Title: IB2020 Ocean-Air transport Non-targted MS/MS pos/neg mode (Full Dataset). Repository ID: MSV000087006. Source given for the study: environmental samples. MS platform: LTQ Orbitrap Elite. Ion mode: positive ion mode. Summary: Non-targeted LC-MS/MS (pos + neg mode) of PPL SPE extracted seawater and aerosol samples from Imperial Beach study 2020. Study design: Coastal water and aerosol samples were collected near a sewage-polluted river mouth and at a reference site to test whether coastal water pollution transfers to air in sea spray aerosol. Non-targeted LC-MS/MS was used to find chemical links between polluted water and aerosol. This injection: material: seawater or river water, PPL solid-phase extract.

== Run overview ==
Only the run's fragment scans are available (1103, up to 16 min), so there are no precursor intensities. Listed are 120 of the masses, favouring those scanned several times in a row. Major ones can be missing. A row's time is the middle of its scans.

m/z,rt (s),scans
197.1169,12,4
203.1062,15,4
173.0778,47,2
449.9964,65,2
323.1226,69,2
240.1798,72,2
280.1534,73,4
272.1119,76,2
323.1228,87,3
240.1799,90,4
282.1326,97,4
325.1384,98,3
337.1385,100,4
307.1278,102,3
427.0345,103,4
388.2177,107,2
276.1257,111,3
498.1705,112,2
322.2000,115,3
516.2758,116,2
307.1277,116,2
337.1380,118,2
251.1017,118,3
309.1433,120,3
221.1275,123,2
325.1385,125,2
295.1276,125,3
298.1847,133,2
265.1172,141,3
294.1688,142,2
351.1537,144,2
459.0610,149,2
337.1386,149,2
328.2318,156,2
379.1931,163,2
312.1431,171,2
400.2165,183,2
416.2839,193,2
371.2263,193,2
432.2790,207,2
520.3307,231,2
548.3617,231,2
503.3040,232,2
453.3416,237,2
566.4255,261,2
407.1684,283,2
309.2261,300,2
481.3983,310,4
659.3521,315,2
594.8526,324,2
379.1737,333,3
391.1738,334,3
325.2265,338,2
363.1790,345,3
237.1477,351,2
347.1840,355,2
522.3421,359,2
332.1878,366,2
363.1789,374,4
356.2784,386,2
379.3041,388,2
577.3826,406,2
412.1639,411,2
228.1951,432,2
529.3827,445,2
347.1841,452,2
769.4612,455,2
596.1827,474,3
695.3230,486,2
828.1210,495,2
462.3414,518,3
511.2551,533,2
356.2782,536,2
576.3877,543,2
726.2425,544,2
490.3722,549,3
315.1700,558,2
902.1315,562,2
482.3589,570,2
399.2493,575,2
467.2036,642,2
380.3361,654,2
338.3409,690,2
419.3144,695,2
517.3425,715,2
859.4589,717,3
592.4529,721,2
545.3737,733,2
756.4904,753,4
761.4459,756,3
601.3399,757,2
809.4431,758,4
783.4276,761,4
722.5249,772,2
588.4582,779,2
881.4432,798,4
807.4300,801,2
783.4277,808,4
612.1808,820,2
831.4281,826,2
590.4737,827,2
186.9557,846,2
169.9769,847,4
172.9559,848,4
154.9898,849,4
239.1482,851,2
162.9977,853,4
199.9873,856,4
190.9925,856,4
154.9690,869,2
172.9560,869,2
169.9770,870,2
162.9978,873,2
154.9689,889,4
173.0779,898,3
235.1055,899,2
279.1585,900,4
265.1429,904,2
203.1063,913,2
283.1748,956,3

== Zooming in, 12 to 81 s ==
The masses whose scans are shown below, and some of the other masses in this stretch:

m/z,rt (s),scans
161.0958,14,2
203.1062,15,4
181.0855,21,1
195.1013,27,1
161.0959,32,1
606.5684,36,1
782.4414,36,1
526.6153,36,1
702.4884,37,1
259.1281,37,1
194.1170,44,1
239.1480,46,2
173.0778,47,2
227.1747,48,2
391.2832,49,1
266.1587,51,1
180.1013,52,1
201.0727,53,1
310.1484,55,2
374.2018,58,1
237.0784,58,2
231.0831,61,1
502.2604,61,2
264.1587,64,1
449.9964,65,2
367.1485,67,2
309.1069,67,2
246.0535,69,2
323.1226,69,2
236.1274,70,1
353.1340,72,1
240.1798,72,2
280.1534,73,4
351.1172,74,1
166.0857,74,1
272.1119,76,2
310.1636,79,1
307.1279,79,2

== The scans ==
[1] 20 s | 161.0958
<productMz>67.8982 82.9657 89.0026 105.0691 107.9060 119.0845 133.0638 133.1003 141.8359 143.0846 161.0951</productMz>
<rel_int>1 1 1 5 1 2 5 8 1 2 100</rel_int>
Composition C11H13O+; not identified further. May be an in-source fragment. Estimated probability 1.00.
Peaks: 105.0691 = C8H9+ (loss of C3H4O); 119.0845 = C9H11+ (loss of C2H2O); 133.0638 = C9H9O+ (loss of C2H4); 133.1003 = C10H13+ (loss of CO); 143.0846 = C11H11+ (loss of H2O); 161.0951 = C11H13O+ (precursor)

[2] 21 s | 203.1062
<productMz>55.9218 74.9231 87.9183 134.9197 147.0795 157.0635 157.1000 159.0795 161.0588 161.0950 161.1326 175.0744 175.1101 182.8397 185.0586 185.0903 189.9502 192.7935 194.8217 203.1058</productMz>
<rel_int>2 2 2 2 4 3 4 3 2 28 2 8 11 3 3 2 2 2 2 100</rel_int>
Composition C13H15O2+; not identified further. Estimated probability 1.00.
Peaks: 147.0795 = C10H11O+ (loss of C3H4O); 157.0635 = C11H9O+ (loss of C2H6O); 157.1000 = C12H13+ (loss of CH2O2); 159.0795 = C11H11O+ (loss of C2H4O); 161.0588 = C10H9O2+ (loss of C3H6); 161.0950 = C11H13O+ (loss of C2H2O); 175.0744 = C11H11O2+ (loss of C2H4); 175.1101 = C12H15O+ (loss of CO); 203.1058 = C13H15O2+ (precursor)

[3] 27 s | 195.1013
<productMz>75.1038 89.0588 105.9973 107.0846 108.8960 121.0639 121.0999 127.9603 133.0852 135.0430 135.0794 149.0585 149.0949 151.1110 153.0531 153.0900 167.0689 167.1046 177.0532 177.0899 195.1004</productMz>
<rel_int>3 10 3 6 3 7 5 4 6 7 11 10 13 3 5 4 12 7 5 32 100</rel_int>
Likely formula C11H14O3 ([M+H]+, ion C11H15O3+). Estimated probability 0.97.
Peaks: 107.0846 = C8H11+ (loss of C3H4O3); 121.0639 = C8H9O+ (loss of C3H6O2); 121.0999 = C9H13+ (loss of C2H2O3); 135.0430 = C8H7O2+ (loss of C3H8O); 135.0794 = C9H11O+ (loss of C2H4O2); 149.0585 = C9H9O2+ (loss of C2H6O); 149.0949 = C10H13O+ (loss of CH2O2); 151.1110 = C10H15O+ (loss of CO2); 153.0531 = C8H9O3+ (loss of C3H6); 153.0900 = C9H13O2+ (loss of C2H2O); 167.0689 = C9H11O3+ (loss of C2H4); 167.1046 = C10H15O2+ (loss of CO); 177.0899 = C11H13O2+ (loss of H2O); 195.1004 = C11H15O3+ (precursor)

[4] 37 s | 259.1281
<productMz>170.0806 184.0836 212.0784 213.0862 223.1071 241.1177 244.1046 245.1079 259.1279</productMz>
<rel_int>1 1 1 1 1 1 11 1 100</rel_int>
Likely formula C11H18N2O5 ([M+H]+, ion C11H19N2O5+). Estimated probability 0.99. Class: Carboxylic acids and derivatives.
Possible structures for C11H18N2O5 [M+H]+ (probability): aplysiapalythine C, CN=C1CC(O)(CO)CC(NCC(=O)O)=C1OC 39%; none of these 61%
Peaks: 170.0806 = C8H12NO3+ (loss of C3H7NO2); 213.0862 = C9H13N2O4+ (loss of C2H6O); 223.1071 = C11H15N2O3+ (loss of 2 H2O); 241.1177 = C11H17N2O4+ (loss of H2O); 244.1046 = C10H16N2O5+•; 259.1279 = C11H19N2O5+ (precursor)

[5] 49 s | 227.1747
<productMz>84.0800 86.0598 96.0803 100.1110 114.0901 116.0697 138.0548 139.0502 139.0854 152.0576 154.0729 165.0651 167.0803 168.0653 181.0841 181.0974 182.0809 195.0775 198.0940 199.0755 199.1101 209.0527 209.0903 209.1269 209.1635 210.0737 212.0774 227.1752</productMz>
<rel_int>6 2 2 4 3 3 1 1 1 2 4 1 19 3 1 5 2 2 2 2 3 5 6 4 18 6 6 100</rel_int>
Best ion formula, uncertain: C12H23N2O2+.

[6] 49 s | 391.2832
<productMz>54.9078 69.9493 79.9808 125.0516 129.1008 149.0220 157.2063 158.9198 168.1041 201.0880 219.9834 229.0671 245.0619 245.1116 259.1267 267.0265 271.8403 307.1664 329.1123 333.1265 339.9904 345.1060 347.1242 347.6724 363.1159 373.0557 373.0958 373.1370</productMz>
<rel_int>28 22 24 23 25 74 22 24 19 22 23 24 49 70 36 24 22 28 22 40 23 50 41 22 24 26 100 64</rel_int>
Fragments with one fitting formula: 149.0220 C8H5O3+. Often a marker: 149.0220 (phthalate); isomers are possible. No confident formula. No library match.

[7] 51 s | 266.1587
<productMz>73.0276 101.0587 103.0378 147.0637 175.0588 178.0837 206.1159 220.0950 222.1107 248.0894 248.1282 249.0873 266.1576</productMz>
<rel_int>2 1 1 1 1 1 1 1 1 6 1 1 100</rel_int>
Best ion formula, uncertain: C11H24NO6+. This spectrum alone may not be enough to confirm it.

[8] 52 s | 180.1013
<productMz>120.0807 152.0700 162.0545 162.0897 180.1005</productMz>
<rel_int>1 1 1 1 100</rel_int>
Likely formula C10H13NO2 ([M+H]+, ion C10H14NO2+). Estimated probability 0.91.
Possible structures for C10H13NO2 [M+H]+ (probability): 1-[(2E)-7-hydroxy-5-methyl-4,5-dihydroazocin-8-yl]ethanone, CC(=O)C1=NC=CCC(C)C=C1O 9%; CC(=O)c1c(C)cc2n1CCC2O (in silico) 7%; none of these 84%
Peaks: 120.0807 = C8H10N+ (loss of C2H4O2); 152.0700 = C8H10NO2+ (loss of C2H4); 162.0897 = C10H12NO+ (loss of H2O); 180.1005 = C10H14NO2+ (precursor)

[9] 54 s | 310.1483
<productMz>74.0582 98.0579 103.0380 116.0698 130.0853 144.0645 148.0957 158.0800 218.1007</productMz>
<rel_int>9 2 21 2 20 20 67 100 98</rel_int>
Composition C12H24NO8+; not identified further. Estimated probability 0.97.
Peaks: 103.0380 = C4H7O3+; 130.0853 = C6H12NO2+ (loss of C6H12O6); 144.0645 = C6H10NO3+ (loss of C6H14O5); 148.0957 = C6H14NO3+ (loss of C6H10O5); 158.0800 = C7H12NO3+ (loss of C5H12O5); 218.1007 = C9H16NO5+ (loss of C3H8O3)

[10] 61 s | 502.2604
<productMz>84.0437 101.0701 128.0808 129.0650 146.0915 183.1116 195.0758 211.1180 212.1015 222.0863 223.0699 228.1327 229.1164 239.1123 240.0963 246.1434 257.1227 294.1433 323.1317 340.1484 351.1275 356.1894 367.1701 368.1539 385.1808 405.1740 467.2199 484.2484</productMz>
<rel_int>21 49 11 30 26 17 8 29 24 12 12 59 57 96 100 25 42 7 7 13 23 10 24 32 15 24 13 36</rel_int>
Likely formula C20H35N7O8 ([M+H]+, ion C20H36N7O8+). Estimated probability 0.93. Class: Polypeptides.
Possible structures for C20H35N7O8 [M+H]+ (probability): CC(C)C(NC(=O)C(CCC(N)=O)NC(=O)C(CCC(N)=O)NC(=O)C(N)CCC(N)=O)C(=O)O (in silico) 17%; none of these 83%
Peaks: 84.0437 = C4H6NO+; 101.0701 = C4H9N2O+; 128.0808 = C5H10N3O+; 129.0650 = C5H9N2O2+; 146.0915 = C5H12N3O2+; 183.1116 = C9H15N2O2+; 195.0758 = C9H11N2O3+; 211.1180 = C9H15N4O2+; 212.1015 = C9H14N3O3+; 222.0863 = C10H12N3O3+; 223.0699 = C10H11N2O4+; 228.1327 = C10H18N3O3+; 229.1164 = C10H17N2O4+; 239.1123 = C10H15N4O3+; 240.0963 = C10H14N3O4+; 246.1434 = C10H20N3O4+; 257.1227 = C10H17N4O4+; 294.1433 = C14H20N3O4+; 340.1484 = C15H22N3O6+ (loss of C5H14N4O2); 367.1701 = C15H23N6O5+ (loss of C5H13NO3); 368.1539 = C15H22N5O6+ (loss of C5H14N2O2); 385.1808 = C15H25N6O6+ (loss of C5H11NO2); 405.1740 = C19H25N4O6+; 484.2484 = C20H34N7O7+ (loss of H2O)

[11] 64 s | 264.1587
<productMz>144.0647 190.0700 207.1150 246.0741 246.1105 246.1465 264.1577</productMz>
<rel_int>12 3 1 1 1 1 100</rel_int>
Composition C15H22NO3+; not identified further. Estimated probability 0.94.
Peaks: 144.0647 = C6H10NO3+ (loss of C9H12); 246.1465 = C15H20NO2+ (loss of H2O); 264.1577 = C15H22NO3+ (precursor)

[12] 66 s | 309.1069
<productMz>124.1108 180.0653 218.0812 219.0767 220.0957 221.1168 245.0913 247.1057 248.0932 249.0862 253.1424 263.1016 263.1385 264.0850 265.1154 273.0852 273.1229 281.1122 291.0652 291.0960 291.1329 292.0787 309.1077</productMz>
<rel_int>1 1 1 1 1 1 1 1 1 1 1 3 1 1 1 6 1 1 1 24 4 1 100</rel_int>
Composition C14H17N2O6+; not identified further. Estimated probability 1.00.
Possible structures (probability): Indicaxanthin, O=C([O-])C1=CC(=CC=[N+]2CCCC2C(=O)O)CC(C(=O)O)N1 as [M+H]+ 21%; O=C(O)C1=NC(C(=O)O)CC(C=CNC(CCCO)C(=O)O)=C1 as [M+H-H2O]+ 4%; none of these 75%
Peaks: 124.1108 = C8H14N+ (loss of C6H3NO6); 247.1057 = C13H15N2O3+ (loss of CH2O3); 263.1016 = C13H15N2O4+ (loss of CH2O2); 273.0852 = C14H13N2O4+ (loss of 2 H2O); 281.1122 = C13H17N2O5+ (loss of CO); 291.0960 = C14H15N2O5+ (loss of H2O); 292.0787 = C14H14NO6+ (loss of NH3); 309.1077 = C14H17N2O6+ (precursor)

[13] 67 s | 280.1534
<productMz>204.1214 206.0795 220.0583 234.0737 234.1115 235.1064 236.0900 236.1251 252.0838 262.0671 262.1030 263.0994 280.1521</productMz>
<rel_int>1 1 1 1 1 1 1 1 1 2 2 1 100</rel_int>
Best ion formula, uncertain: C15H22NO4+.

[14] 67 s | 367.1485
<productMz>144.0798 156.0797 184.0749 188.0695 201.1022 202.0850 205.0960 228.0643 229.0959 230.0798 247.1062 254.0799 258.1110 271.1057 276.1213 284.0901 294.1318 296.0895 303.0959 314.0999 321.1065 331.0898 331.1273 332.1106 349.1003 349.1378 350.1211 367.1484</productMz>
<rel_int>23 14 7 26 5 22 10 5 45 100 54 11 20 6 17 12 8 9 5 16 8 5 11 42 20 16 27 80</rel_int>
Tentatively Tryptophan 2-C-mannoside, NC(Cc1c(C2OC(CO)C(O)C(O)C2O)[nH]c2ccccc12)C(=O)O (C17H22N2O7, [M+H]+). Estimated probability 0.60.
Possible structures for C17H22N2O7 [M+H]+ (probability): Tryptophan 2-C-mannoside, NC(Cc1c(C2OC(CO)C(O)C(O)C2O)[nH]c2ccccc12)C(=O)O 60%; O=C(O)C1Cc2c([nH]c3ccccc23)C(C(O)C(O)C(O)C(O)CO)N1 10%; 1-beta-D-Glucopyranosyl-L-tryptophan, NC(Cc1cn(C2OC(CO)C(O)C(O)C2O)c2ccccc12)C(=O)O 6%; none of these 24%
Peaks: 144.0798 = C10H10N+; 156.0797 = C11H10N+; 184.0749 = C12H10NO+ (loss of C5H13NO6); 188.0695 = C11H10NO2+ (loss of C6H13NO5); 202.0850 = C12H12NO2+ (loss of C5H11NO5); 205.0960 = C11H13N2O2+ (loss of C6H10O5); 229.0959 = C13H13N2O2+ (loss of C4H10O5); 230.0798 = C13H12NO3+ (loss of C4H11NO4); 247.1062 = C13H15N2O3+ (loss of C4H8O4); 254.0799 = C15H12NO3+; 258.1110 = C15H16NO3+ (loss of C2H7NO4); 271.1057 = C15H15N2O3+; 276.1213 = C15H18NO4+ (loss of C2H5NO3); 284.0901 = C16H14NO4+; 294.1318 = C15H20NO5+ (loss of C2H3NO2); 296.0895 = C17H14NO4+; 303.0959 = C15H15N2O5+; 314.0999 = C17H16NO5+ (loss of 2 H2O + NH3); 321.1065 = C15H17N2O6+ (loss of C2H6O); 331.1273 = C17H19N2O5+ (loss of 2 H2O); 332.1106 = C17H18NO6+ (loss of H2O + NH3); 349.1378 = C17H21N2O6+ (loss of H2O); 350.1211 = C17H20NO7+ (loss of NH3); 367.1484 = C17H23N2O7+ (precursor)

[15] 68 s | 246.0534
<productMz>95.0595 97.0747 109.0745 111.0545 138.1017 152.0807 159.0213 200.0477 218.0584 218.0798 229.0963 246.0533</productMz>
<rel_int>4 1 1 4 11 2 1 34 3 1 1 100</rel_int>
Ion C8H12N3O4S+; neutral C8H11N3O4S, RDBE 5; structure open.
Peaks: 95.0595 = C5H7N2+ (loss of C3H5NO4S); 111.0545 = C5H7N2O+ (loss of C3H5NO3S); 138.1017 = C7H12N3+ (loss of CO4S); 152.0807 = C7H10N3O+ (loss of CH2O3S); 159.0213 = C5H7N2O2S+ (loss of C3H5NO2); 200.0477 = C7H10N3O2S+ (loss of CH2O2); 218.0584 = C7H12N3O3S+ (loss of CO); 246.0533 = C8H12N3O4S+ (precursor)

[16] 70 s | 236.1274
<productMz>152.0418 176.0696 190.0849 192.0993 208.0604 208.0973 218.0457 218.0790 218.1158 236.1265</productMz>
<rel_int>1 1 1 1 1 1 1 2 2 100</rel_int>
Composition C13H18NO3+; not identified further. This scan alone may not settle the call.

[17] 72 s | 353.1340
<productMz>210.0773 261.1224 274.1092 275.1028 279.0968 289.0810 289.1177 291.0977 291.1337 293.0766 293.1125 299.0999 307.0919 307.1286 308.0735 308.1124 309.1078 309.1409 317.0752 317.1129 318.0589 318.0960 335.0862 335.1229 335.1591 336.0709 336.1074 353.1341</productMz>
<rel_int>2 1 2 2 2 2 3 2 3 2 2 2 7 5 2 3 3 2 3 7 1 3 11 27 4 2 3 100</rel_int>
Precursor loses H2O to 335.1229, 2 H2O to 317.1129, CH2O2 to 307.1286, C2H6O to 307.0919. No confident formula. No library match.

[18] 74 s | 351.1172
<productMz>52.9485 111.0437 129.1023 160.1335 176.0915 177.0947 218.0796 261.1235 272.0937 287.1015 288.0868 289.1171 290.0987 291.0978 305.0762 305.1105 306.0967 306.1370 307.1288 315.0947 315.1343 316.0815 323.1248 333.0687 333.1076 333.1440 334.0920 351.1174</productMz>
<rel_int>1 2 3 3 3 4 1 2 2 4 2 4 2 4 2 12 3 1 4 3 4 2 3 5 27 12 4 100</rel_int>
Precursor loses 2 H2O to 315.0947, CH2O2 to 305.1105, CH2O2 + H2O to 287.1015. Fragments with one fitting formula: 111.0437 C6H7O2+. No confident formula. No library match.

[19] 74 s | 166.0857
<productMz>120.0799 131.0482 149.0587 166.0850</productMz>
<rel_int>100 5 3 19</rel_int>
Composition C9H12NO2+; not identified further. Estimated probability 1.00.
Peaks: 120.0799 = C8H10N+ (loss of CH2O2); 131.0482 = C9H7O+ (loss of H2O + NH3); 166.0850 = C9H12NO2+ (precursor)

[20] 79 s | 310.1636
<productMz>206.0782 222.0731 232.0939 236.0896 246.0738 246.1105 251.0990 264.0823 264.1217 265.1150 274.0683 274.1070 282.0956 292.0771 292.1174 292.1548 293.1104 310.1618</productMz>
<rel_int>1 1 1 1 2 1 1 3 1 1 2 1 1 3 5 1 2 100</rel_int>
Best ion formula, uncertain: C16H24NO5+.

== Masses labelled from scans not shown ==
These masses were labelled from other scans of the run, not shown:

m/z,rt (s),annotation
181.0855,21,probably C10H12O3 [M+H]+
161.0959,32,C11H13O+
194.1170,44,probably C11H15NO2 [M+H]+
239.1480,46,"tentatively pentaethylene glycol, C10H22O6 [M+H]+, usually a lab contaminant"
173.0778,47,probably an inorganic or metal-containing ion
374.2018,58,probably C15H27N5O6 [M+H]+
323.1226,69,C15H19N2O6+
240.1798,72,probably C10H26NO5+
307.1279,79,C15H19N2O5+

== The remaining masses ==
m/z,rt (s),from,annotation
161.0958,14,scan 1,C11H13O+
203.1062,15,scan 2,C13H15O2+
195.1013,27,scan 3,probably C11H14O3 [M+H]+
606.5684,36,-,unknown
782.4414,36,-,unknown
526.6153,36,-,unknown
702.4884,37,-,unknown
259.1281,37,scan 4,probably C11H18N2O5 [M+H]+
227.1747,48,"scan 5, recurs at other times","tentatively C12H23N2O2+ (perhaps background, or a peak's tail)"
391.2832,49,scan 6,unknown
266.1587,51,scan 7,tentatively C11H24NO6+
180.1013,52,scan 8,probably C10H13NO2 [M+H]+
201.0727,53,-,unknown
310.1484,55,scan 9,C12H24NO8+
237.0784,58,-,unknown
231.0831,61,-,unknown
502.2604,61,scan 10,probably C20H35N7O8 [M+H]+
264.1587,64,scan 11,C15H22NO3+
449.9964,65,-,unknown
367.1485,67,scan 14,"tentatively Tryptophan 2-C-mannoside, C17H22N2O7 [M+H]+"
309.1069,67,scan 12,C14H17N2O6+
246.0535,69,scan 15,C8H12N3O4S+
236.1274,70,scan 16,probably C13H18NO3+
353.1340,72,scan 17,unknown
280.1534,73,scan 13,tentatively C15H22NO4+
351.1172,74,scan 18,unknown
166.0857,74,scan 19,C9H12NO2+
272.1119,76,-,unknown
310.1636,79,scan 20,tentatively C16H24NO5+